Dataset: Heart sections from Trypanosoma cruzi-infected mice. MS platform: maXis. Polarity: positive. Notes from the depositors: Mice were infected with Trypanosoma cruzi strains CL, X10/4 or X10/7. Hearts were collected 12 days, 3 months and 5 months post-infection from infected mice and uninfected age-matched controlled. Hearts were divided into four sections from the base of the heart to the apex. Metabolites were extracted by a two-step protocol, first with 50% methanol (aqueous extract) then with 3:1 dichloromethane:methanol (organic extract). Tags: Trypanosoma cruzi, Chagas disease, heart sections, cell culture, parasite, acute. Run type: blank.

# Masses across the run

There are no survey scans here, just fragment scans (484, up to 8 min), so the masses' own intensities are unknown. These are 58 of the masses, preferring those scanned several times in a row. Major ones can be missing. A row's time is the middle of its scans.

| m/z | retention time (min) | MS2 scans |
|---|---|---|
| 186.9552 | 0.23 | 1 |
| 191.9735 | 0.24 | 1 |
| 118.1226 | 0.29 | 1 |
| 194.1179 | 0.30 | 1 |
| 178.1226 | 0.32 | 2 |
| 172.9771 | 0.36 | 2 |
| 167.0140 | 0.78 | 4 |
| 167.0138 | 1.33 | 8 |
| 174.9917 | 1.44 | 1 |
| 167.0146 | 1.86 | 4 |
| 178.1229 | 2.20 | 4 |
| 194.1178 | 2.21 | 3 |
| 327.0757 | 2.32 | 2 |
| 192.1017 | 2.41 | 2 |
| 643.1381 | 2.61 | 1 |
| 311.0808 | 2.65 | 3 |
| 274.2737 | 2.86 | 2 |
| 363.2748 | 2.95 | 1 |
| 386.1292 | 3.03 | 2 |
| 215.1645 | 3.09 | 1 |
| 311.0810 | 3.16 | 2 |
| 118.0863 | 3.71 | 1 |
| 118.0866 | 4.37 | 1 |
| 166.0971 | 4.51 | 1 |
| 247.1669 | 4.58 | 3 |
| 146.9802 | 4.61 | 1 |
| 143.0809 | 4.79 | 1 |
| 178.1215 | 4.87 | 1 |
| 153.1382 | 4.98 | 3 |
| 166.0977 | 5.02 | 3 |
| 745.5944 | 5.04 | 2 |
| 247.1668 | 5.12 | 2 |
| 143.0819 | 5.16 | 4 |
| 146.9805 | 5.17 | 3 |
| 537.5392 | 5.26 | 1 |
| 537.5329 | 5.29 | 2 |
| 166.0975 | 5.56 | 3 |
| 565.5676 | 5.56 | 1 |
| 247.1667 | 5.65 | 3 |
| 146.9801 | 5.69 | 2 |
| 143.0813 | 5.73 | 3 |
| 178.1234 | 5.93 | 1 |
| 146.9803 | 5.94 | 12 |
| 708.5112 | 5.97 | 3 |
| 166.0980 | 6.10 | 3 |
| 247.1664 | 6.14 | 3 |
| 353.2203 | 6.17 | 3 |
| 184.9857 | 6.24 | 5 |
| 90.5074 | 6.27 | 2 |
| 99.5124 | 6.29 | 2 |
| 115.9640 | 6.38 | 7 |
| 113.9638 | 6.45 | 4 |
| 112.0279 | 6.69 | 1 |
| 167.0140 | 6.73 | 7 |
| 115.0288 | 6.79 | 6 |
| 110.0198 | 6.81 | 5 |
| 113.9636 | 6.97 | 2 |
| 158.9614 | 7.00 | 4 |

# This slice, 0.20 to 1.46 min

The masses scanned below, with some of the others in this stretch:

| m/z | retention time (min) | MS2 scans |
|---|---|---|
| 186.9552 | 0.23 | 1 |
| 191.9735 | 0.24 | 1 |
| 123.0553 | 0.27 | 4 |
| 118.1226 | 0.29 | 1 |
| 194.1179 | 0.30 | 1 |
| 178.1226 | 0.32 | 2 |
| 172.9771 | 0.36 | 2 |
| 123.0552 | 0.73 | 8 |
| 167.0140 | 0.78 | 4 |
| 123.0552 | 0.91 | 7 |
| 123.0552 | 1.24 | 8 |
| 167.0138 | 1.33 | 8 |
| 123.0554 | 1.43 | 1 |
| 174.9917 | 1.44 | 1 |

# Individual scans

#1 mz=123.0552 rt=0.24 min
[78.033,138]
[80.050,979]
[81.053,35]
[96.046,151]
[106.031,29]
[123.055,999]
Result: Best structure, with high confidence: Nicotinamide, NC(=O)c1cccnc1 (C6H6N2O, [M+H]+). Likely class: Pyridines and derivatives.
Chance of each structure for C6H6N2O [M+H]+: Nicotinamide, NC(=O)c1cccnc1: 90% | not listed: 10%
Peak formulas, by exact mass: m/z 123.055 C6H7N2O+ precursor | m/z 96.046 C5H6NO+ | m/z 80.050 C5H6N+ | m/z 78.033 C5H4N+

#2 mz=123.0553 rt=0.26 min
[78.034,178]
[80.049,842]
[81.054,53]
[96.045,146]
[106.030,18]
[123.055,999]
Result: Best structure, with high confidence: Nicotinamide, NC(=O)c1cccnc1 (C6H6N2O, [M+H]+). Likely class: Pyridines and derivatives.
Chance of each structure for C6H6N2O [M+H]+: Nicotinamide, NC(=O)c1cccnc1: 91% | not listed: 9%
Peak formulas, by exact mass: m/z 123.055 C6H7N2O+ precursor | m/z 96.045 C5H6NO+ | m/z 80.049 C5H6N+ | m/z 78.034 C5H4N+

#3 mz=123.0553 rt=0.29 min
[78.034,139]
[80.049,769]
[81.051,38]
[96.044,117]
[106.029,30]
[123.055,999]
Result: Best structure, with high confidence: Nicotinamide, NC(=O)c1cccnc1 (C6H6N2O, [M+H]+). Likely class: Pyridines and derivatives.
Chance of each structure for C6H6N2O [M+H]+: Nicotinamide, NC(=O)c1cccnc1: 91% | not listed: 9%
Peak formulas, by exact mass: m/z 123.055 C6H7N2O+ precursor | m/z 96.044 C5H6NO+ | m/z 80.049 C5H6N+ | m/z 78.034 C5H4N+

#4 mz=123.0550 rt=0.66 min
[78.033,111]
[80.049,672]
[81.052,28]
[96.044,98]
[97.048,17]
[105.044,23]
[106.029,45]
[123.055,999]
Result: Best structure, with high confidence: Nicotinamide, NC(=O)c1cccnc1 (C6H6N2O, [M+H]+). Likely class: Pyridines and derivatives.
Chance of each structure for C6H6N2O [M+H]+: Nicotinamide, NC(=O)c1cccnc1: 91% | not listed: 9%
Peak formulas, by exact mass: m/z 123.055 C6H7N2O+ precursor | m/z 106.029 C6H4NO+ | m/z 96.044 C5H6NO+ | m/z 80.049 C5H6N+ | m/z 78.033 C5H4N+

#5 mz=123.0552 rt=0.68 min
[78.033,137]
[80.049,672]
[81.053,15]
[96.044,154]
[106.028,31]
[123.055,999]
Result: Best structure, with high confidence: Nicotinamide, NC(=O)c1cccnc1 (C6H6N2O, [M+H]+). Likely class: Pyridines and derivatives.
Chance of each structure for C6H6N2O [M+H]+: Nicotinamide, NC(=O)c1cccnc1: 91% | not listed: 9%
Peak formulas, by exact mass: m/z 123.055 C6H7N2O+ precursor | m/z 106.028 C6H4NO+ | m/z 96.044 C5H6NO+ | m/z 80.049 C5H6N+ | m/z 78.033 C5H4N+

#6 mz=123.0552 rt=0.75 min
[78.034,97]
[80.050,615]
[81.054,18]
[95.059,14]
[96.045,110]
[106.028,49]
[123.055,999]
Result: Best structure, with high confidence: Nicotinamide, NC(=O)c1cccnc1 (C6H6N2O, [M+H]+). Likely class: Pyridines and derivatives.
Chance of each structure for C6H6N2O [M+H]+: Nicotinamide, NC(=O)c1cccnc1: 91% | not listed: 9%
Peak formulas, by exact mass: m/z 123.055 C6H7N2O+ precursor | m/z 106.028 C6H4NO+ | m/z 96.045 C5H6NO+ | m/z 80.050 C5H6N+ | m/z 78.034 C5H4N+

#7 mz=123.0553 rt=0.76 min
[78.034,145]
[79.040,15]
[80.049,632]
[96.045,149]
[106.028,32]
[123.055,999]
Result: Best structure, with high confidence: Nicotinamide, NC(=O)c1cccnc1 (C6H6N2O, [M+H]+). Likely class: Pyridines and derivatives.
Chance of each structure for C6H6N2O [M+H]+: Nicotinamide, NC(=O)c1cccnc1: 91% | not listed: 9%
Peak formulas, by exact mass: m/z 123.055 C6H7N2O+ precursor | m/z 106.028 C6H4NO+ | m/z 96.045 C5H6NO+ | m/z 80.049 C5H6N+ | m/z 78.034 C5H4N+

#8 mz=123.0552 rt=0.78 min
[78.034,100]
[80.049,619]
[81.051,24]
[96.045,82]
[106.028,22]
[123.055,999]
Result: Best structure, with high confidence: Nicotinamide, NC(=O)c1cccnc1 (C6H6N2O, [M+H]+). Likely class: Pyridines and derivatives.
Chance of each structure for C6H6N2O [M+H]+: Nicotinamide, NC(=O)c1cccnc1: 91% | not listed: 9%
Peak formulas, by exact mass: m/z 123.055 C6H7N2O+ precursor | m/z 96.045 C5H6NO+ | m/z 80.049 C5H6N+ | m/z 78.034 C5H4N+

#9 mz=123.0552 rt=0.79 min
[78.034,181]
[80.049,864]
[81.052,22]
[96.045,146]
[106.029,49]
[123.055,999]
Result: Best structure, with high confidence: Nicotinamide, NC(=O)c1cccnc1 (C6H6N2O, [M+H]+). Likely class: Pyridines and derivatives.
Chance of each structure for C6H6N2O [M+H]+: Nicotinamide, NC(=O)c1cccnc1: 91% | not listed: 9%
Peak formulas, by exact mass: m/z 123.055 C6H7N2O+ precursor | m/z 106.029 C6H4NO+ | m/z 96.045 C5H6NO+ | m/z 80.049 C5H6N+ | m/z 78.034 C5H4N+

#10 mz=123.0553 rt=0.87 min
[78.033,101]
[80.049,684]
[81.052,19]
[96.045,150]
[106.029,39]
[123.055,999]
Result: Best structure, with high confidence: Nicotinamide, NC(=O)c1cccnc1 (C6H6N2O, [M+H]+). Likely class: Pyridines and derivatives.
Chance of each structure for C6H6N2O [M+H]+: Nicotinamide, NC(=O)c1cccnc1: 91% | not listed: 9%
Peak formulas, by exact mass: m/z 123.055 C6H7N2O+ precursor | m/z 106.029 C6H4NO+ | m/z 96.045 C5H6NO+ | m/z 80.049 C5H6N+ | m/z 78.033 C5H4N+

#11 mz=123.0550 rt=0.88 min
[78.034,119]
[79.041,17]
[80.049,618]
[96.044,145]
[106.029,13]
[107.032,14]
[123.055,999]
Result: Best structure, with high confidence: Nicotinamide, NC(=O)c1cccnc1 (C6H6N2O, [M+H]+). Likely class: Pyridines and derivatives.
Chance of each structure for C6H6N2O [M+H]+: Nicotinamide, NC(=O)c1cccnc1: 90% | not listed: 10%
Peak formulas, by exact mass: m/z 123.055 C6H7N2O+ precursor | m/z 96.044 C5H6NO+ | m/z 80.049 C5H6N+ | m/z 78.034 C5H4N+

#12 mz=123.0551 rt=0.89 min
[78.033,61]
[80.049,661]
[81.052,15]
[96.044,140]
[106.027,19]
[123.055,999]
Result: Best structure, with high confidence: Nicotinamide, NC(=O)c1cccnc1 (C6H6N2O, [M+H]+).
Chance of each structure for C6H6N2O [M+H]+: Nicotinamide, NC(=O)c1cccnc1: 91% | not listed: 9%
Peak formulas, by exact mass: m/z 123.055 C6H7N2O+ precursor | m/z 96.044 C5H6NO+ | m/z 80.049 C5H6N+ | m/z 78.033 C5H4N+

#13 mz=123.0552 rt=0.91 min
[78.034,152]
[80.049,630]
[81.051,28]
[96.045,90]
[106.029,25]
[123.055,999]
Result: Best structure, with high confidence: Nicotinamide, NC(=O)c1cccnc1 (C6H6N2O, [M+H]+). Likely class: Pyridines and derivatives.
Chance of each structure for C6H6N2O [M+H]+: Nicotinamide, NC(=O)c1cccnc1: 91% | not listed: 9%
Peak formulas, by exact mass: m/z 123.055 C6H7N2O+ precursor | m/z 106.029 C6H4NO+ | m/z 96.045 C5H6NO+ | m/z 80.049 C5H6N+ | m/z 78.034 C5H4N+

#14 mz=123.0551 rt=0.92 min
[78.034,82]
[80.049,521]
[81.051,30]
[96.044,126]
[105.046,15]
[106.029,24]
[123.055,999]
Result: Best structure, with high confidence: Nicotinamide, NC(=O)c1cccnc1 (C6H6N2O, [M+H]+). Likely class: Pyridines and derivatives.
Chance of each structure for C6H6N2O [M+H]+: Nicotinamide, NC(=O)c1cccnc1: 91% | not listed: 9%
Peak formulas, by exact mass: m/z 123.055 C6H7N2O+ precursor | m/z 106.029 C6H4NO+ | m/z 96.044 C5H6NO+ | m/z 80.049 C5H6N+ | m/z 78.034 C5H4N+

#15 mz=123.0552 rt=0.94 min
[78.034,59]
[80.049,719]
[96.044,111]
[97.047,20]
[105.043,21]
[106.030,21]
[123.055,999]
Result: Best structure, with high confidence: Nicotinamide, NC(=O)c1cccnc1 (C6H6N2O, [M+H]+). Likely class: Pyridines and derivatives.
Chance of each structure for C6H6N2O [M+H]+: Nicotinamide, NC(=O)c1cccnc1: 91% | not listed: 9%
Peak formulas, by exact mass: m/z 123.055 C6H7N2O+ precursor | m/z 96.044 C5H6NO+ | m/z 80.049 C5H6N+ | m/z 78.034 C5H4N+

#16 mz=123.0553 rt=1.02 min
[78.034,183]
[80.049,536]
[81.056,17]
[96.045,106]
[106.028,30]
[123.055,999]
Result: Best structure, with high confidence: Nicotinamide, NC(=O)c1cccnc1 (C6H6N2O, [M+H]+). Likely class: Pyridines and derivatives.
Chance of each structure for C6H6N2O [M+H]+: Nicotinamide, NC(=O)c1cccnc1: 91% | not listed: 9%
Peak formulas, by exact mass: m/z 123.055 C6H7N2O+ precursor | m/z 106.028 C6H4NO+ | m/z 96.045 C5H6NO+ | m/z 80.049 C5H6N+ | m/z 78.034 C5H4N+

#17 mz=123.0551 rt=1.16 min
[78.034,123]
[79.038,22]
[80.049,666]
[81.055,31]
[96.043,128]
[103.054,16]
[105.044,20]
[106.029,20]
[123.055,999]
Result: Best structure, with high confidence: Nicotinamide, NC(=O)c1cccnc1 (C6H6N2O, [M+H]+). Likely class: Pyridines and derivatives.
Chance of each structure for C6H6N2O [M+H]+: Nicotinamide, NC(=O)c1cccnc1: 91% | not listed: 9%
Peak formulas, by exact mass: m/z 123.055 C6H7N2O+ precursor | m/z 96.043 C5H6NO+ | m/z 80.049 C5H6N+ | m/z 78.034 C5H4N+

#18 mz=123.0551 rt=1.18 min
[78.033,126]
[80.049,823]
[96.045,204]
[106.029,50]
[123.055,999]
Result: Best structure, with high confidence: Nicotinamide, NC(=O)c1cccnc1 (C6H6N2O, [M+H]+). Likely class: Pyridines and derivatives.
Chance of each structure for C6H6N2O [M+H]+: Nicotinamide, NC(=O)c1cccnc1: 90% | not listed: 10%
Peak formulas, by exact mass: m/z 123.055 C6H7N2O+ precursor | m/z 106.029 C6H4NO+ | m/z 96.045 C5H6NO+ | m/z 80.049 C5H6N+ | m/z 78.033 C5H4N+

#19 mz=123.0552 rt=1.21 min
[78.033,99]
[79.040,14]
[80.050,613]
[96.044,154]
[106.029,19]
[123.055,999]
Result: Best structure, with high confidence: Nicotinamide, NC(=O)c1cccnc1 (C6H6N2O, [M+H]+).
Chance of each structure for C6H6N2O [M+H]+: Nicotinamide, NC(=O)c1cccnc1: 91% | not listed: 9%
Peak formulas, by exact mass: m/z 123.055 C6H7N2O+ precursor | m/z 96.044 C5H6NO+ | m/z 80.050 C5H6N+ | m/z 78.033 C5H4N+

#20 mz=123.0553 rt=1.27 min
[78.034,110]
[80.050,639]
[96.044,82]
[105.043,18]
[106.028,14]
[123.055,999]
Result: Best structure, with high confidence: Nicotinamide, NC(=O)c1cccnc1 (C6H6N2O, [M+H]+). Likely class: Pyridines and derivatives.
Chance of each structure for C6H6N2O [M+H]+: Nicotinamide, NC(=O)c1cccnc1: 91% | not listed: 9%
Peak formulas, by exact mass: m/z 123.055 C6H7N2O+ precursor | m/z 96.044 C5H6NO+ | m/z 80.050 C5H6N+ | m/z 78.034 C5H4N+

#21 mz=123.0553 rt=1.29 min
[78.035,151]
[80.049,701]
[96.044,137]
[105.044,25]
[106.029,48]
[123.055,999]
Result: Best structure, with high confidence: Nicotinamide, NC(=O)c1cccnc1 (C6H6N2O, [M+H]+). Likely class: Pyridines and derivatives.
Chance of each structure for C6H6N2O [M+H]+: Nicotinamide, NC(=O)c1cccnc1: 90% | not listed: 10%
Peak formulas, by exact mass: m/z 123.055 C6H7N2O+ precursor | m/z 106.029 C6H4NO+ | m/z 96.044 C5H6NO+ | m/z 80.049 C5H6N+ | m/z 78.035 C5H4N+

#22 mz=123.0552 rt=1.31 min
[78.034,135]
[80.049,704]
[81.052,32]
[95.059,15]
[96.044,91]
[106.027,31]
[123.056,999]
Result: Best structure, with high confidence: Nicotinamide, NC(=O)c1cccnc1 (C6H6N2O, [M+H]+). Likely class: Pyridines and derivatives.
Chance of each structure for C6H6N2O [M+H]+: Nicotinamide, NC(=O)c1cccnc1: 91% | not listed: 9%
Peak formulas, by exact mass: m/z 123.056 C6H7N2O+ precursor | m/z 106.027 C6H4NO+ | m/z 96.044 C5H6NO+ | m/z 80.049 C5H6N+ | m/z 78.034 C5H4N+

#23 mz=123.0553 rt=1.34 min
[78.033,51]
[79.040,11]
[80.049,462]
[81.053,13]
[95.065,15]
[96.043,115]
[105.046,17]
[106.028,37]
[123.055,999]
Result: Best structure, with high confidence: Nicotinamide, NC(=O)c1cccnc1 (C6H6N2O, [M+H]+). Likely class: Pyridines and derivatives.
Chance of each structure for C6H6N2O [M+H]+: Nicotinamide, NC(=O)c1cccnc1: 90% | not listed: 10%
Peak formulas, by exact mass: m/z 123.055 C6H7N2O+ precursor | m/z 106.028 C6H4NO+ | m/z 96.043 C5H6NO+ | m/z 80.049 C5H6N+ | m/z 78.033 C5H4N+

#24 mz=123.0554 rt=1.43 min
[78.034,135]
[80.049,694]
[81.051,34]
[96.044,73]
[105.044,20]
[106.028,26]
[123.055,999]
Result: Best structure, with high confidence: Nicotinamide, NC(=O)c1cccnc1 (C6H6N2O, [M+H]+). Likely class: Pyridines and derivatives.
Chance of each structure for C6H6N2O [M+H]+: Nicotinamide, NC(=O)c1cccnc1: 91% | not listed: 9%
Peak formulas, by exact mass: m/z 123.055 C6H7N2O+ precursor | m/z 96.044 C5H6NO+ | m/z 80.049 C5H6N+ | m/z 78.034 C5H4N+

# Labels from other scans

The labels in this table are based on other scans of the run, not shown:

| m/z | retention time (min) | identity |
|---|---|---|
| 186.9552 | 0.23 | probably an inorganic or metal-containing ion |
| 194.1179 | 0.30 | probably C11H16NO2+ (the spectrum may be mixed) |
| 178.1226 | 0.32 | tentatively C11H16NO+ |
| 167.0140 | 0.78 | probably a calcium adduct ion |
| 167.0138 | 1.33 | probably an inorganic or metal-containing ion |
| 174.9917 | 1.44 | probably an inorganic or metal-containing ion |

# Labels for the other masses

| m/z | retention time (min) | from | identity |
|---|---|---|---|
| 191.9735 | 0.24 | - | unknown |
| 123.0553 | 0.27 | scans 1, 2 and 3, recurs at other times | Nicotinamide, C6H6N2O [M+H]+ (perhaps background, or a peak's tail) |
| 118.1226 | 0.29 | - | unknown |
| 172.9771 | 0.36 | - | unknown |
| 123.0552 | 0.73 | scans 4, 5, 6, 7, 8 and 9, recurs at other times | Nicotinamide, C6H6N2O [M+H]+ (perhaps background, or a peak's tail) |
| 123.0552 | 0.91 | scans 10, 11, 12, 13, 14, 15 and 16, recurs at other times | Nicotinamide, C6H6N2O [M+H]+ (perhaps background, or a peak's tail) |
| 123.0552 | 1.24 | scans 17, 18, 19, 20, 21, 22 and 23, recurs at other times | Nicotinamide, C6H6N2O [M+H]+ (perhaps background, or a peak's tail) |
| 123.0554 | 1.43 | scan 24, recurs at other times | Nicotinamide, C6H6N2O [M+H]+ (perhaps background, or a peak's tail) |